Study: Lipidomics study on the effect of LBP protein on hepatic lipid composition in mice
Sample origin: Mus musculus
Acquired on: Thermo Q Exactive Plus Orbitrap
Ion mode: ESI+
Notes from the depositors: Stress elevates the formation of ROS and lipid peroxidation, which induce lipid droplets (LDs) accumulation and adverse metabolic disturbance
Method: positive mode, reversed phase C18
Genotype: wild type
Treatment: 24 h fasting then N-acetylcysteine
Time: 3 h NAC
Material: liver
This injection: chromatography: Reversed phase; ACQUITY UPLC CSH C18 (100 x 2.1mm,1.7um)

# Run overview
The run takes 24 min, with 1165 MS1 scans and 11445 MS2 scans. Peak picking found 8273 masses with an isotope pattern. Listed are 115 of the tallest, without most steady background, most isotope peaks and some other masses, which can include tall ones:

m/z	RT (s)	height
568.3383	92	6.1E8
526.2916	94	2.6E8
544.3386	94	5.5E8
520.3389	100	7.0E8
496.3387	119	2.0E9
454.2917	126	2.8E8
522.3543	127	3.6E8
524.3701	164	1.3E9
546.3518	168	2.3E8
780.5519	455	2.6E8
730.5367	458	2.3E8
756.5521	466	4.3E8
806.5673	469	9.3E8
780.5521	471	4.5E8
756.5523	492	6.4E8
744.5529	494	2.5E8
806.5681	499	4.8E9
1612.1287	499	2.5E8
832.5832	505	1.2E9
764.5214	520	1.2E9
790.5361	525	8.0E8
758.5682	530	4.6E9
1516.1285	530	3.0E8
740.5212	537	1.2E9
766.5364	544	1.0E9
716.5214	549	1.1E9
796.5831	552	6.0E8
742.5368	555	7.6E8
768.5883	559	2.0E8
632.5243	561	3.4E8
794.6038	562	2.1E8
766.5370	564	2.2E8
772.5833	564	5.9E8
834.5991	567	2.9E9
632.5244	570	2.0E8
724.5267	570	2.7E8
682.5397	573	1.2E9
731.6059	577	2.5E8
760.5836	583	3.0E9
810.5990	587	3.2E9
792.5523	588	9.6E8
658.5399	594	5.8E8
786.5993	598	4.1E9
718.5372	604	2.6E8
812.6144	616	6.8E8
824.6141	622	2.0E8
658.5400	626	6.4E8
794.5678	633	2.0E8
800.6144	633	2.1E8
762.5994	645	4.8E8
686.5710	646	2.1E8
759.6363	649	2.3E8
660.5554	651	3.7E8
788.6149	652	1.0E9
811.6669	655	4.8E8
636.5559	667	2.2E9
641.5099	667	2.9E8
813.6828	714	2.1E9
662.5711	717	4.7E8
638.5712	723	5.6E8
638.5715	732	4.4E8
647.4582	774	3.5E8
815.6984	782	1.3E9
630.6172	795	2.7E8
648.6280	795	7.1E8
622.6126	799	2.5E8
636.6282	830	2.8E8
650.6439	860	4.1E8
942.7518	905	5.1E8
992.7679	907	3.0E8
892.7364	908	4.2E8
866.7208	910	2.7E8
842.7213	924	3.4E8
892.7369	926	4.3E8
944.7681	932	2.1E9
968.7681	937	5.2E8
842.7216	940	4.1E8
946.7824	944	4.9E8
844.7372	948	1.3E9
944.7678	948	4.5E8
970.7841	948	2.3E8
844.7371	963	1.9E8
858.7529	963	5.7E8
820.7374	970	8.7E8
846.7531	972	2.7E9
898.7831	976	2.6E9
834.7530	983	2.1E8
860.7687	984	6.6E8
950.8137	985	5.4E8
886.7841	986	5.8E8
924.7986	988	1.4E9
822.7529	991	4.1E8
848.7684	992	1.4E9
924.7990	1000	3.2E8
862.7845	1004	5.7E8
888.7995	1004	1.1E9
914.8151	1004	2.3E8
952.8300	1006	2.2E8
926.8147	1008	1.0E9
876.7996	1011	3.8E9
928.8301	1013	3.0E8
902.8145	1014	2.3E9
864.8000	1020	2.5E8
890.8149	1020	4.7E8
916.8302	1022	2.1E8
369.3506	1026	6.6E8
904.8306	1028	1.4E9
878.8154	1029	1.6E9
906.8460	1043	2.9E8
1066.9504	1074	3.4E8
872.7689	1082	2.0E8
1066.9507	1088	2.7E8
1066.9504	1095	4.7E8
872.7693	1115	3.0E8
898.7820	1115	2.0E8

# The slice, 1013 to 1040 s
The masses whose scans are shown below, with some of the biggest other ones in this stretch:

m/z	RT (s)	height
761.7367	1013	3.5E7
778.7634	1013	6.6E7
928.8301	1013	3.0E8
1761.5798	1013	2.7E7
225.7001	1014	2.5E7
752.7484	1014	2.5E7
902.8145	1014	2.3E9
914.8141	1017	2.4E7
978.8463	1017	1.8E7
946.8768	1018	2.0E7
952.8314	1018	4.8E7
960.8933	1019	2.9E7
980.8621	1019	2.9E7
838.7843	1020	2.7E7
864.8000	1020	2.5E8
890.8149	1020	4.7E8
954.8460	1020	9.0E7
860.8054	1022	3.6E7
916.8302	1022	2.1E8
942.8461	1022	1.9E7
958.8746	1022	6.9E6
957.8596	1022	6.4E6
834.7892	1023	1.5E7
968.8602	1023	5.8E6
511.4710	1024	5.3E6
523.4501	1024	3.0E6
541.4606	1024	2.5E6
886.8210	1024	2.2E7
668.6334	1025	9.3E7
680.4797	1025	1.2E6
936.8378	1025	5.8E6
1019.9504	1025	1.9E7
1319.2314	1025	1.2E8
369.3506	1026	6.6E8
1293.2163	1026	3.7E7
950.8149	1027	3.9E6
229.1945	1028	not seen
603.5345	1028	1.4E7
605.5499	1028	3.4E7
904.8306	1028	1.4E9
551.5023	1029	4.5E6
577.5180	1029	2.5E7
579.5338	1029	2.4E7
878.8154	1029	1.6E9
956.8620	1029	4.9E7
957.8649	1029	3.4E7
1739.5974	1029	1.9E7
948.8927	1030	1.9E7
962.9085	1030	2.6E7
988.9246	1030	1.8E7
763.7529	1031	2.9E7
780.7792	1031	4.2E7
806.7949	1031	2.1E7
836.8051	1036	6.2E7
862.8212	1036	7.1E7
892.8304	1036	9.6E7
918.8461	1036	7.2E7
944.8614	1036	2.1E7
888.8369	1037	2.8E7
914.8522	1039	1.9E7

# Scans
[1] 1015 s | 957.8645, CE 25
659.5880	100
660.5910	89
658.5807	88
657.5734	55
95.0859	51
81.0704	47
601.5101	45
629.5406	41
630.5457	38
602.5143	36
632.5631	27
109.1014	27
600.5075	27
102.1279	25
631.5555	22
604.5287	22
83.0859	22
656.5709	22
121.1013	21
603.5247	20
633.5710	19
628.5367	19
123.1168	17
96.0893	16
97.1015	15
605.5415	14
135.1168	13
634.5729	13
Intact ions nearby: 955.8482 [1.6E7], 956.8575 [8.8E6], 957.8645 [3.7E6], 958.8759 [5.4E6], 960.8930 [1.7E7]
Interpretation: Tentative composition C61H114NO6+. Likely class: Glycerolipids. The selected precursor is its M+1 isotope peak.

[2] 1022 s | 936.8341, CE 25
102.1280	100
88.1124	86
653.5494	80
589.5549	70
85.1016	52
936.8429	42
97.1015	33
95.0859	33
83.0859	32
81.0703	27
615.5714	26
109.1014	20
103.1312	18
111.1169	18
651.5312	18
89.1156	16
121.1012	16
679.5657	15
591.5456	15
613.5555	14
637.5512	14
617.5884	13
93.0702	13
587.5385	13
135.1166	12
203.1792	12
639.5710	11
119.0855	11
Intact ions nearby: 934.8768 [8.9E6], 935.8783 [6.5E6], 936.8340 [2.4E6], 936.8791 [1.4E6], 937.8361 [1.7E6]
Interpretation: Composition C61H110NO5+; not identified further. Likely class: Glycerolipids. This scan alone may not settle the call.
Annotated peaks: 81.0703: C6H9+; 83.0859: C6H11+; 85.1016: C6H13+; 93.0702: C7H9+; 95.0859: C7H11+; 97.1015: C7H13+; 109.1014: C8H13+; 111.1169: C8H15+; 119.0855: C9H11+; 121.1012: C9H13+; 135.1166: C10H15+; 203.1792: C15H23+; 587.5385: C39H71O3+; 589.5549: C39H73O3+; 613.5555: C41H73O3+; 615.5714: C41H75O3+; 617.5884: C41H77O3+; 639.5710: C43H75O3+; 653.5494: C43H73O4+; 679.5657: C45H75O4+; 936.8429: C61H110NO5+ precursor

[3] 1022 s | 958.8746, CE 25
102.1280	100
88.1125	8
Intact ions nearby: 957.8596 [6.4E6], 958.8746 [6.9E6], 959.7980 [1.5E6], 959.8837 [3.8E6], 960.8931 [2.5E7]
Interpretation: Tentative composition C61H116NO6+.

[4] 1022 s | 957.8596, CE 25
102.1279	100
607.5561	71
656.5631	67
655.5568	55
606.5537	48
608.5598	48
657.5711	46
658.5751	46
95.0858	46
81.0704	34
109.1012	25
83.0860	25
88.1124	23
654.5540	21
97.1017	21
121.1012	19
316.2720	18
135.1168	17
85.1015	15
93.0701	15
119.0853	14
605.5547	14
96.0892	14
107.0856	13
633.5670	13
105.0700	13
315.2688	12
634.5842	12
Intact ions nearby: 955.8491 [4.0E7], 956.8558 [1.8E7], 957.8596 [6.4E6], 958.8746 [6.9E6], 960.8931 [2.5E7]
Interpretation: Composition C60H113N2O6+; not identified further. This ion alone may not settle the call.
Annotated peaks: 81.0704: C6H9+; 83.0860: C6H11+; 85.1015: C6H13+; 88.1124: C5H14N+; 93.0701: C7H9+; 95.0858: C7H11+; 97.1017: C7H13+; 102.1279: C6H16N+; 105.0700: C8H9+; 107.0856: C8H11+; 109.1012: C8H13+; 119.0853: C9H11+; 121.1012: C9H13+; 135.1168: C10H15+; 315.2688: C22H35O+; 608.5598: C38H74NO4+; 655.5568: C42H73NO4+•; 656.5631: C42H74NO4+; 657.5711: C42H75NO4+•

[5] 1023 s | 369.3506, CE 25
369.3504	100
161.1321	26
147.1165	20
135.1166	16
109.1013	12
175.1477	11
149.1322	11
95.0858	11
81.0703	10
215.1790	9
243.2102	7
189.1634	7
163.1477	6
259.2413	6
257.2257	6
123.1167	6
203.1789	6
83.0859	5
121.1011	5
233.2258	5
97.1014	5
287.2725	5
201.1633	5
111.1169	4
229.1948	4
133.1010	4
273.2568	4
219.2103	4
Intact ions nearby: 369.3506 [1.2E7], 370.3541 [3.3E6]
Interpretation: Composition C27H45+; not identified further. Likely class: Steroids and steroid derivatives.
Annotated peaks: 81.0703: C6H9+; 83.0859: C6H11+; 95.0858: C7H11+; 97.1014: C7H13+; 109.1013: C8H13+; 111.1169: C8H15+; 121.1011: C9H13+; 123.1167: C9H15+; 133.1010: C10H13+; 135.1166: C10H15+; 147.1165: C11H15+; 149.1322: C11H17+; 161.1321: C12H17+; 163.1477: C12H19+; 175.1477: C13H19+; 189.1634: C14H21+; 201.1633: C15H21+; 203.1789: C15H23+; 215.1790: C16H23+; 219.2103: C16H27+; 229.1948: C17H25+; 233.2258: C17H29+; 243.2102: C18H27+; 369.3504: C27H45+ precursor

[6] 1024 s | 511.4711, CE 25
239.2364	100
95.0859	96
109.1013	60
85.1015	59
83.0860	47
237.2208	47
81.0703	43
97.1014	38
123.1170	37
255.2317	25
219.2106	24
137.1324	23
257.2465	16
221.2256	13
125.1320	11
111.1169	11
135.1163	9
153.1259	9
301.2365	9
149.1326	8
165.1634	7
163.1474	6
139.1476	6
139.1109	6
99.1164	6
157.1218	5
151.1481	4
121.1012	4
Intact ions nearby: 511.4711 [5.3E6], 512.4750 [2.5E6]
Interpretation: Composition C32H63O4+; not identified further.
Annotated peaks: 81.0703: C6H9+; 83.0860: C6H11+; 85.1015: C6H13+; 95.0859: C7H11+; 97.1014: C7H13+; 99.1164: C7H15+; 109.1013: C8H13+; 111.1169: C8H15+; 121.1012: C9H13+; 123.1170: C9H15+; 125.1320: C9H17+; 135.1163: C10H15+; 137.1324: C10H17+; 139.1476: C10H19+; 149.1326: C11H17+; 151.1481: C11H19+; 157.1218: C9H17O2+; 165.1634: C12H21+; 219.2106: C16H27+; 237.2208: C16H29O+; 239.2364: C16H31O+; 255.2317: C16H31O2+

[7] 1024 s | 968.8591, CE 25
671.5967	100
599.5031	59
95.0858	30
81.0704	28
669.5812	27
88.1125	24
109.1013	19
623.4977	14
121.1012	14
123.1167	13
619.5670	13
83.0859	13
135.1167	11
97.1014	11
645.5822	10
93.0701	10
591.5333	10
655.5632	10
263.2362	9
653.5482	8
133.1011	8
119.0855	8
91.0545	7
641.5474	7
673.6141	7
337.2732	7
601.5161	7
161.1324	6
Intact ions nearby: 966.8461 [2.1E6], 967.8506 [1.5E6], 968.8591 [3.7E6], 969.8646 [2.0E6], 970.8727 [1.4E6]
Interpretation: Composition C62H114NO6+; not identified further. Likely class: Glycerolipids.
Annotated peaks: 81.0704: C6H9+; 83.0859: C6H11+; 91.0545: C7H7+; 93.0701: C7H9+; 95.0858: C7H11+; 97.1014: C7H13+; 109.1013: C8H13+; 119.0855: C9H11+; 121.1012: C9H13+; 123.1167: C9H15+; 133.1011: C10H13+; 135.1167: C10H15+; 161.1324: C12H17+; 337.2732: C21H37O3+; 591.5333: C38H71O4+; 599.5031: C39H67O4+; 619.5670: C40H75O4+; 645.5822: C42H77O4+; 669.5812: C44H77O4+; 671.5967: C44H79O4+; 673.6141: C44H81O4+

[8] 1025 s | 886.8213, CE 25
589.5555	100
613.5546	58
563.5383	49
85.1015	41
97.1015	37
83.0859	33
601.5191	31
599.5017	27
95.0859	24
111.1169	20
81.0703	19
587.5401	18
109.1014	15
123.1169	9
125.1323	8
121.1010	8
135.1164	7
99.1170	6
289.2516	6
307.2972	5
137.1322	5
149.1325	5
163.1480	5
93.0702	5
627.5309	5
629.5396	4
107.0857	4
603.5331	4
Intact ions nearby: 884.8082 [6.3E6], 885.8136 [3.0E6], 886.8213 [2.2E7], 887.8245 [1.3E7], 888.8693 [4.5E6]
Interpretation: Tentative composition C57H108NO5+.
Annotated peaks: 81.0703: C6H9+; 83.0859: C6H11+; 85.1015: C6H13+; 93.0702: C7H9+; 95.0859: C7H11+; 97.1015: C7H13+; 99.1170: C7H15+; 107.0857: C8H11+; 109.1014: C8H13+; 111.1169: C8H15+; 121.1010: C9H13+; 123.1169: C9H15+; 125.1323: C9H17+; 135.1164: C10H15+; 137.1322: C10H17+; 149.1325: C11H17+; 163.1480: C12H19+; 587.5401: C39H71O3+; 589.5555: C39H73O3+; 601.5191: C39H69O4+; 613.5546: C41H73O3+

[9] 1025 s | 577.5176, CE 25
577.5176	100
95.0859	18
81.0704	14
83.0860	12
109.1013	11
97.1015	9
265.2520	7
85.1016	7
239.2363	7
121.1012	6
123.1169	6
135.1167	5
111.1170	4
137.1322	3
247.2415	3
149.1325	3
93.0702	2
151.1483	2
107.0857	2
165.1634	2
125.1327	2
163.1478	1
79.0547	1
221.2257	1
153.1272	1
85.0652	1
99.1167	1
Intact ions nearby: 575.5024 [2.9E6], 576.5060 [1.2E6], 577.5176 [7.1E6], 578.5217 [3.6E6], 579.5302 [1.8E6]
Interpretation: Composition C37H69O4+; not identified further. Likely class: Glycerolipids.
Annotated peaks: 79.0547: C6H7+; 81.0704: C6H9+; 83.0860: C6H11+; 85.0652: C5H9O+; 85.1016: C6H13+; 93.0702: C7H9+; 95.0859: C7H11+; 97.1015: C7H13+; 99.1167: C7H15+; 107.0857: C8H11+; 109.1013: C8H13+; 111.1170: C8H15+; 121.1012: C9H13+; 123.1169: C9H15+; 125.1327: C9H17+; 135.1167: C10H15+; 137.1322: C10H17+; 149.1325: C11H17+; 151.1483: C11H19+; 153.1272: C10H17O+; 163.1478: C12H19+; 165.1634: C12H21+; 247.2415: C18H31+; 265.2520: C18H33O+; 577.5176: C37H69O4+ precursor

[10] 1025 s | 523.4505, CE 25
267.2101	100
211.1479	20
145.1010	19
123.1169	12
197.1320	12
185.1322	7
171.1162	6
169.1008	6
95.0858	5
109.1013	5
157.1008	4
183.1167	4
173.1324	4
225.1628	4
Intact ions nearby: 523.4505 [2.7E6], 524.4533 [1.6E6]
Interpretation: Composition C36H59O2+; not identified further.
Annotated peaks: 95.0858: C7H11+; 109.1013: C8H13+; 123.1169: C9H15+; 145.1010: C11H13+; 157.1008: C12H13+; 169.1008: C13H13+; 171.1162: C13H15+; 173.1324: C13H17+; 183.1167: C14H15+; 185.1322: C14H17+; 197.1320: C15H17+; 211.1479: C16H19+; 267.2101: C20H27+

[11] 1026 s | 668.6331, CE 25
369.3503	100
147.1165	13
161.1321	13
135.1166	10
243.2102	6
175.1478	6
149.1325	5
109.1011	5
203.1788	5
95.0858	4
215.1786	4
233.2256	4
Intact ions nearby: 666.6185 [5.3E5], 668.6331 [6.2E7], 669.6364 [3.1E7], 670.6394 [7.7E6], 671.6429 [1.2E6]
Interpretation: [M+NH4]+ of CE 18:1, C45H78O2 (rule-based lipid annotation).
Annotated peaks: 95.0858: C7H11+; 109.1011: C8H13+; 135.1166: C10H15+; 147.1165: C11H15+; 149.1325: C11H17+; 161.1321: C12H17+; 175.1478: C13H19+; 243.2102: C18H27+

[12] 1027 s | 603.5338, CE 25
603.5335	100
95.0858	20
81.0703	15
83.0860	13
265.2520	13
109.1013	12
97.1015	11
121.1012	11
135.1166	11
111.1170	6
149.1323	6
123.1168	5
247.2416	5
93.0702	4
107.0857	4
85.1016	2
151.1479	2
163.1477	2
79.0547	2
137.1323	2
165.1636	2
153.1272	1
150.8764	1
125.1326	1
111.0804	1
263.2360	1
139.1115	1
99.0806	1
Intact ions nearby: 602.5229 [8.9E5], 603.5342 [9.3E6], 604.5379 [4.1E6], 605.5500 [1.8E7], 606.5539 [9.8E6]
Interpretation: Composition C39H71O4+; not identified further. Likely class: Glycerolipids.
Annotated peaks: 79.0547: C6H7+; 81.0703: C6H9+; 83.0860: C6H11+; 85.1016: C6H13+; 93.0702: C7H9+; 95.0858: C7H11+; 97.1015: C7H13+; 99.0806: C6H11O+; 107.0857: C8H11+; 109.1013: C8H13+; 111.0804: C7H11O+; 111.1170: C8H15+; 121.1012: C9H13+; 123.1168: C9H15+; 125.1326: C9H17+; 135.1166: C10H15+; 137.1323: C10H17+; 139.1115: C9H15O+; 149.1323: C11H17+; 151.1479: C11H19+; 153.1272: C10H17O+; 163.1477: C12H19+; 165.1636: C12H21+; 247.2416: C18H31+; 265.2520: C18H33O+; 603.5335: C39H71O4+ precursor

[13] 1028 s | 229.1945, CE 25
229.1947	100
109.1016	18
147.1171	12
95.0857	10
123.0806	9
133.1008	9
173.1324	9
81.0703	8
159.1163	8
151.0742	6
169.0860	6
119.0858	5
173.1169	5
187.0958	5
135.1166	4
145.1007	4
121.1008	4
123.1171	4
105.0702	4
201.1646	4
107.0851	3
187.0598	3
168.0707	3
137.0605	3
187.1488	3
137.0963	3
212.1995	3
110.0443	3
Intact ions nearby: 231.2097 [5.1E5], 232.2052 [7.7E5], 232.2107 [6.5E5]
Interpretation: Composition C17H25+; not identified further.
Annotated peaks: 81.0703: C6H9+; 95.0857: C7H11+; 105.0702: C8H9+; 107.0851: C8H11+; 109.1016: C8H13+; 119.0858: C9H11+; 121.1008: C9H13+; 123.1171: C9H15+; 133.1008: C10H13+; 135.1166: C10H15+; 145.1007: C11H13+; 147.1171: C11H15+; 159.1163: C12H15+; 173.1324: C13H17+; 187.1488: C14H19+; 201.1646: C15H21+; 229.1947: C17H25+ precursor

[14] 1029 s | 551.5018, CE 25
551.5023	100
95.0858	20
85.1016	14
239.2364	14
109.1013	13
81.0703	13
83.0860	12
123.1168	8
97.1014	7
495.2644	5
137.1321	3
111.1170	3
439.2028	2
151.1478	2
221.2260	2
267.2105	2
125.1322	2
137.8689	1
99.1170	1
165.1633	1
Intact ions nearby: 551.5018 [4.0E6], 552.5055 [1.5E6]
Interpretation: Composition C35H67O4+; not identified further. Likely class: Glycerolipids.
Annotated peaks: 81.0703: C6H9+; 83.0860: C6H11+; 85.1016: C6H13+; 95.0858: C7H11+; 97.1014: C7H13+; 99.1170: C7H15+; 109.1013: C8H13+; 111.1170: C8H15+; 123.1168: C9H15+; 125.1322: C9H17+; 137.1321: C10H17+; 151.1478: C11H19+; 165.1633: C12H21+; 221.2260: C16H29+; 239.2364: C16H31O+; 267.2105: C20H27+; 551.5023: C35H67O4+ precursor

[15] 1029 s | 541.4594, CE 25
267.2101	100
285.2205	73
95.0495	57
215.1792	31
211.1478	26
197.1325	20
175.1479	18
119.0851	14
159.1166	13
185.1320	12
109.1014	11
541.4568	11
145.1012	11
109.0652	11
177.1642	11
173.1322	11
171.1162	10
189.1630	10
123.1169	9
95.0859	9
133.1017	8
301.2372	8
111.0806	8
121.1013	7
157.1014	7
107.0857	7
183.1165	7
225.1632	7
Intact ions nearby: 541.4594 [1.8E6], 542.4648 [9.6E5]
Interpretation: Composition C36H61O3+; not identified further.
Annotated peaks: 95.0495: C6H7O+; 95.0859: C7H11+; 107.0857: C8H11+; 109.0652: C7H9O+; 109.1014: C8H13+; 111.0806: C7H11O+; 119.0851: C9H11+; 121.1013: C9H13+; 123.1169: C9H15+; 133.1017: C10H13+; 145.1012: C11H13+; 157.1014: C12H13+; 159.1166: C12H15+; 171.1162: C13H15+; 173.1322: C13H17+; 175.1479: C13H19+; 177.1642: C13H21+; 183.1165: C14H15+; 185.1320: C14H17+; 197.1325: C15H17+; 211.1478: C16H19+; 215.1792: C16H23+; 225.1632: C17H21+; 267.2101: C20H27+; 541.4568: C36H61O3+ precursor

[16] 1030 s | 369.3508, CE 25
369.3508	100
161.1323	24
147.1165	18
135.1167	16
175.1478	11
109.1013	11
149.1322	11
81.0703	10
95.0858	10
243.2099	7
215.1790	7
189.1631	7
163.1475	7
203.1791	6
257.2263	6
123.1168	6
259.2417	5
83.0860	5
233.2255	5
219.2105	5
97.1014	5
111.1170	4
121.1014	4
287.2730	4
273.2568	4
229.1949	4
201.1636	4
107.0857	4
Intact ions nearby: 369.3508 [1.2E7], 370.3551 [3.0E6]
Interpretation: Composition C27H45+; not identified further. Likely class: Steroids and steroid derivatives.
Annotated peaks: 81.0703: C6H9+; 83.0860: C6H11+; 95.0858: C7H11+; 97.1014: C7H13+; 107.0857: C8H11+; 109.1013: C8H13+; 111.1170: C8H15+; 121.1014: C9H13+; 123.1168: C9H15+; 135.1167: C10H15+; 147.1165: C11H15+; 149.1322: C11H17+; 161.1323: C12H17+; 175.1478: C13H19+; 201.1636: C15H21+; 203.1791: C15H23+; 215.1790: C16H23+; 219.2105: C16H27+; 229.1949: C17H25+; 257.2263: C19H29+; 259.2417: C19H31+; 287.2730: C21H35+; 369.3508: C27H45+ precursor

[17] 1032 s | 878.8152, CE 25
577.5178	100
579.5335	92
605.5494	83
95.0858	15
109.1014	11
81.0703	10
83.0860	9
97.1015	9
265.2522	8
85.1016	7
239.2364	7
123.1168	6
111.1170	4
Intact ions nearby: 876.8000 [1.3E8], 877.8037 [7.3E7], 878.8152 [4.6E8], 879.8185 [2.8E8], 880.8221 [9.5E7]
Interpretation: [M+NH4]+ of TG 52:1, C55H104O6 (rule-based lipid annotation).
Annotated peaks: 81.0703: C6H9+; 83.0860: C6H11+; 85.1016: C6H13+; 95.0858: C7H11+; 97.1015: C7H13+; 109.1014: C8H13+; 111.1170: C8H15+; 123.1168: C9H15+; 239.2364: C16H31O+; 265.2522: C18H33O+; 577.5178: C37H69O4+; 579.5335: C37H71O4+; 605.5494: C39H73O4+

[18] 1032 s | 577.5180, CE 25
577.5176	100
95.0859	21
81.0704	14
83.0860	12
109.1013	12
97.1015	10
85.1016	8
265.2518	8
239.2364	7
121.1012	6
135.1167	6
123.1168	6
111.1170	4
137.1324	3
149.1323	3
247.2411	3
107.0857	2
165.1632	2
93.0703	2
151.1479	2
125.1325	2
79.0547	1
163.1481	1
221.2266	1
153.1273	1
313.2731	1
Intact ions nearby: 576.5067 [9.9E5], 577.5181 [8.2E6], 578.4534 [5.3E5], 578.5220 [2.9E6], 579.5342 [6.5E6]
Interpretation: Appears at about the same time as scan 17, whose fragments include this mass, so it may be a piece broken off in the ion source. From this scan alone: Composition C37H69O4+; not identified further. Likely class: Glycerolipids.
Annotated peaks: 79.0547: C6H7+; 81.0704: C6H9+; 83.0860: C6H11+; 85.1016: C6H13+; 93.0703: C7H9+; 95.0859: C7H11+; 97.1015: C7H13+; 107.0857: C8H11+; 109.1013: C8H13+; 111.1170: C8H15+; 121.1012: C9H13+; 123.1168: C9H15+; 125.1325: C9H17+; 135.1167: C10H15+; 137.1324: C10H17+; 149.1323: C11H17+; 151.1479: C11H19+; 153.1273: C10H17O+; 163.1481: C12H19+; 165.1632: C12H21+; 221.2266: C16H29+; 239.2364: C16H31O+; 313.2731: C19H37O3+; 577.5176: C37H69O4+ precursor

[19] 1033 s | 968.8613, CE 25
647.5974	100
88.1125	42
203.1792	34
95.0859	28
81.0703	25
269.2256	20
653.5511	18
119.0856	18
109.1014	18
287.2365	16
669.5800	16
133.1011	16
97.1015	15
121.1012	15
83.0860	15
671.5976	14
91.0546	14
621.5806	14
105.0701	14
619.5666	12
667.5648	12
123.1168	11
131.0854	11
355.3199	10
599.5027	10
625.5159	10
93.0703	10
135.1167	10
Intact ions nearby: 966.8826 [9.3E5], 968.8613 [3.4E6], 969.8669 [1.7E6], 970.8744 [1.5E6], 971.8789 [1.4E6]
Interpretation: Composition C62H114NO6+; not identified further. Likely class: Glycerolipids.
Annotated peaks: 81.0703: C6H9+; 83.0860: C6H11+; 91.0546: C7H7+; 93.0703: C7H9+; 95.0859: C7H11+; 97.1015: C7H13+; 105.0701: C8H9+; 109.1014: C8H13+; 119.0856: C9H11+; 121.1012: C9H13+; 123.1168: C9H15+; 131.0854: C10H11+; 133.1011: C10H13+; 135.1167: C10H15+; 203.1792: C15H23+; 287.2365: C20H31O+; 355.3199: C22H43O3+; 599.5027: C39H67O4+; 619.5666: C40H75O4+; 621.5806: C40H77O4+; 647.5974: C42H79O4+; 653.5511: C43H73O4+; 667.5648: C44H75O4+; 669.5800: C44H77O4+; 671.5976: C44H79O4+

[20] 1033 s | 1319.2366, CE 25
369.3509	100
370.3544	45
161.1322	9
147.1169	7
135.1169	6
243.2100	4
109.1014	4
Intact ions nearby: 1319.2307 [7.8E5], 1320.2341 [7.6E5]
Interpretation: Comes out with scan 11, and together they fit one molecule, C45H78O2, as [M+NH4]+ there and [2M+NH4]+ here. Probably CE 18:1, C45H78O2, as [2M+NH4]+. This ion alone may not settle the call.
Annotated peaks: 109.1014: C8H13+; 135.1169: C10H15+; 147.1169: C11H15+; 161.1322: C12H17+; 369.3509: C27H45+

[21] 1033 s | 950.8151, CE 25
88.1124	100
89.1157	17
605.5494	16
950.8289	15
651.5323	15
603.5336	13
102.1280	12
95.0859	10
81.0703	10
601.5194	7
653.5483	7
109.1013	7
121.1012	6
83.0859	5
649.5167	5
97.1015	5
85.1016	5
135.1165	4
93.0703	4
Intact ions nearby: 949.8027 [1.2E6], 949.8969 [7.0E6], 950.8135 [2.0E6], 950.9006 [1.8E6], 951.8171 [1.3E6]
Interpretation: Composition C59H109NNaO6+; not identified further. This ion alone may not settle the call.
Annotated peaks: 81.0703: C6H9+; 83.0859: C6H11+; 85.1016: C6H13+; 88.1124: C5H14N+; 93.0703: C7H9+; 95.0859: C7H11+; 97.1015: C7H13+; 102.1280: C6H16N+; 109.1013: C8H13+; 121.1012: C9H13+; 135.1165: C10H15+; 649.5167: C41H70NaO4+; 651.5323: C41H72NaO4+; 653.5483: C41H74NaO4+

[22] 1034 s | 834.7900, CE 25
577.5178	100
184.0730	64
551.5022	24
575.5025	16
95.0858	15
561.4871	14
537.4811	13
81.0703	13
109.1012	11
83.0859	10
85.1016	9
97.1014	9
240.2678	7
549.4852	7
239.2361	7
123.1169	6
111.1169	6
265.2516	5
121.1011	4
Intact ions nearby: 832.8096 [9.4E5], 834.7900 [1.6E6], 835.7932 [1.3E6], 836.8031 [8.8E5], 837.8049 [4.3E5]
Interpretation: By mass alone: 123.1169 C9H15+, 111.1169 C8H15+, 109.1012 C8H13+, 97.1014 C7H13+, 95.0858 C7H11+, 85.1016 C6H13+, 83.0859 C6H11+, 81.0703 C6H9+. Formula: undetermined. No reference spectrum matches.

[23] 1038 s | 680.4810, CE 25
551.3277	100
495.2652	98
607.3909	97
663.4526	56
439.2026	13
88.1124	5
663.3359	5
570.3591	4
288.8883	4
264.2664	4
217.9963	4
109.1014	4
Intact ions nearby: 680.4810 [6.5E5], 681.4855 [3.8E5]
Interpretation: [M+NH4]+ of C42H63O4P; probably Tris(2,4-di-tert-butylphenyl)phosphate, CC(C)(C)c1ccc(OP(=O)(Oc2ccc(C(C)(C)C)cc2C(C)(C)C)Oc2ccc(C(C)(C)C)cc2C(C)(C)C)c(C(C)(C)C)c1 or a near isomer. Likely class: Organic phosphoric acids and derivatives.
Annotated peaks: 109.1014: C8H13+; 439.2026: C26H32O4P+; 495.2652: C30H40O4P+; 551.3277: C34H48O4P+; 607.3909: C38H56O4P+; 663.4526: C42H64O4P+
Candidates for C42H63O4P [M+NH4]+, with the chance of each: Tris(2,4-di-tert-butylphenyl)phosphate, CC(C)(C)c1ccc(OP(=O)(Oc2ccc(C(C)(C)C)cc2C(C)(C)C)Oc2ccc(C(C)(C)C)cc2C(C)(C)C)c(C(C)(C)C)c1, p=0.36; tris(3,5-ditert-butylphenyl) phosphate, CC(C)(C)c1cc(OP(=O)(Oc2cc(C(C)(C)C)cc(C(C)(C)C)c2)Oc2cc(C(C)(C)C)cc(C(C)(C)C)c2)cc(C(C)(C)C)c1, p=0.04; other, p=0.60

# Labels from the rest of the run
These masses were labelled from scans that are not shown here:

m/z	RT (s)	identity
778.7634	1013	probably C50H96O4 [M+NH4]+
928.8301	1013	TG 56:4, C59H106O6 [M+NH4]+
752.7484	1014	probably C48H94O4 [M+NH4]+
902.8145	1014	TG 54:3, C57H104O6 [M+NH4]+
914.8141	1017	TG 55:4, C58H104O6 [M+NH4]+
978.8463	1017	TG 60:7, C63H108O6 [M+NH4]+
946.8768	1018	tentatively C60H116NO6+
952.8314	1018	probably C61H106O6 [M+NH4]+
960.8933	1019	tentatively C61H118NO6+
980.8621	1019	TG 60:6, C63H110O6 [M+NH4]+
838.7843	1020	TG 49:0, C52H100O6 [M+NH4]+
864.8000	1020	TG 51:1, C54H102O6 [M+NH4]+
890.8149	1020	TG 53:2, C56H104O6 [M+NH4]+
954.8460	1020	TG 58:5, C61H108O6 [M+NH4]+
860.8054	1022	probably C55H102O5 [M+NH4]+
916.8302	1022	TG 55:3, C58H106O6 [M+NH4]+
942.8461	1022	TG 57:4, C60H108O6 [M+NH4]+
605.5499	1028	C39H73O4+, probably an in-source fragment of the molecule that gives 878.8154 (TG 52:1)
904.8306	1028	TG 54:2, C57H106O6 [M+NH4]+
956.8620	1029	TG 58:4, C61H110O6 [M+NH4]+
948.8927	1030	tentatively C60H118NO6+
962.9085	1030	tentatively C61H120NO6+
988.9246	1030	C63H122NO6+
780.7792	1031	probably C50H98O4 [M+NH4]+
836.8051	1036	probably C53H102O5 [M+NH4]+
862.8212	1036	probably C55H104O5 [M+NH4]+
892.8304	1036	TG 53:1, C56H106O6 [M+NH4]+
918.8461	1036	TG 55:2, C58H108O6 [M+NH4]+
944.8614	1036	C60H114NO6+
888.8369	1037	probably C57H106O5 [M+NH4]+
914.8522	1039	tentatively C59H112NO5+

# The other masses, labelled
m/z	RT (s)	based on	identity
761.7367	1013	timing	probably [M+H]+ of the molecule that gives 778.7634 (C50H96O4)
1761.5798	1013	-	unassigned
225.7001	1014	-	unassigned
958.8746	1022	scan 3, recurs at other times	tentatively C61H116NO6+ (perhaps background, or a peak's tail)
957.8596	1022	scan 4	probably C60H113N2O6+
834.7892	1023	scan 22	unassigned
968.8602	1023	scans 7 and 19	C62H114NO6+
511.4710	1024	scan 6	C32H63O4+
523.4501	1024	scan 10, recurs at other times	C36H59O2+ (perhaps background, or a peak's tail)
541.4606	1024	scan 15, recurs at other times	C36H61O3+ (perhaps background, or a peak's tail)
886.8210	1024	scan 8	tentatively C57H108NO5+
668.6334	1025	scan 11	CE 18:1, C45H78O2 [M+NH4]+
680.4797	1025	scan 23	likely Tris(2,4-di-tert-butylphenyl)phosphate or an isomer, C42H63O4P [M+NH4]+, usually a lab contaminant
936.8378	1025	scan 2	probably C61H110NO5+
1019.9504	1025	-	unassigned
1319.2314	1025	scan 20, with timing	probably [2M+NH4]+ of the molecule that gives 668.6334 (CE 18:1)
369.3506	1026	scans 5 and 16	C27H45+
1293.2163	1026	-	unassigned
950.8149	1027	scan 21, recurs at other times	probably C59H109NNaO6+ (perhaps background, or a peak's tail)
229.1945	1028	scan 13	C17H25+ (not in the survey scan, so doubtful)
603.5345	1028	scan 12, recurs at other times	C39H71O4+ (perhaps background, or a peak's tail)
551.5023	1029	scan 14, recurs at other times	C35H67O4+ (perhaps background, or a peak's tail)
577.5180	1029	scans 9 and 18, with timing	C37H69O4+, probably an in-source fragment of the molecule that gives 878.8154 (TG 52:1)
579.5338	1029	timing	probably an in-source fragment of the molecule that gives 878.8154 (TG 52:1)
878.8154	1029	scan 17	TG 52:1, C55H104O6 [M+NH4]+
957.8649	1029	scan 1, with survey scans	probably an isotope peak of 956.8620
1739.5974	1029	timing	probably [2M+NH4]+ of the molecule that gives 878.8154 (TG 52:1)
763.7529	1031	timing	probably [M+H]+ of the molecule that gives 780.7792 (C50H98O4)
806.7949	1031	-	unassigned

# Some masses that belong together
- At 1013 s, 2 masses probably come from one molecule, C50H96O4: 778.7634 [M+NH4]+ and 761.7367 [M+H]+.
- At 1025 s, 2 masses probably come from one molecule, CE 18:1 (C45H78O2): 668.6334 [M+NH4]+ and 1319.2314 [2M+NH4]+.
- At 1029 s, 5 masses probably come from one molecule, TG 52:1 (C55H104O6): 878.8154 [M+NH4]+, 1739.5974 [2M+NH4]+, 577.5180 fragment, 579.5338 fragment and 605.5499 fragment.
- At 1031 s, 2 masses probably come from one molecule, C50H98O4: 780.7792 [M+NH4]+ and 763.7529 [M+H]+.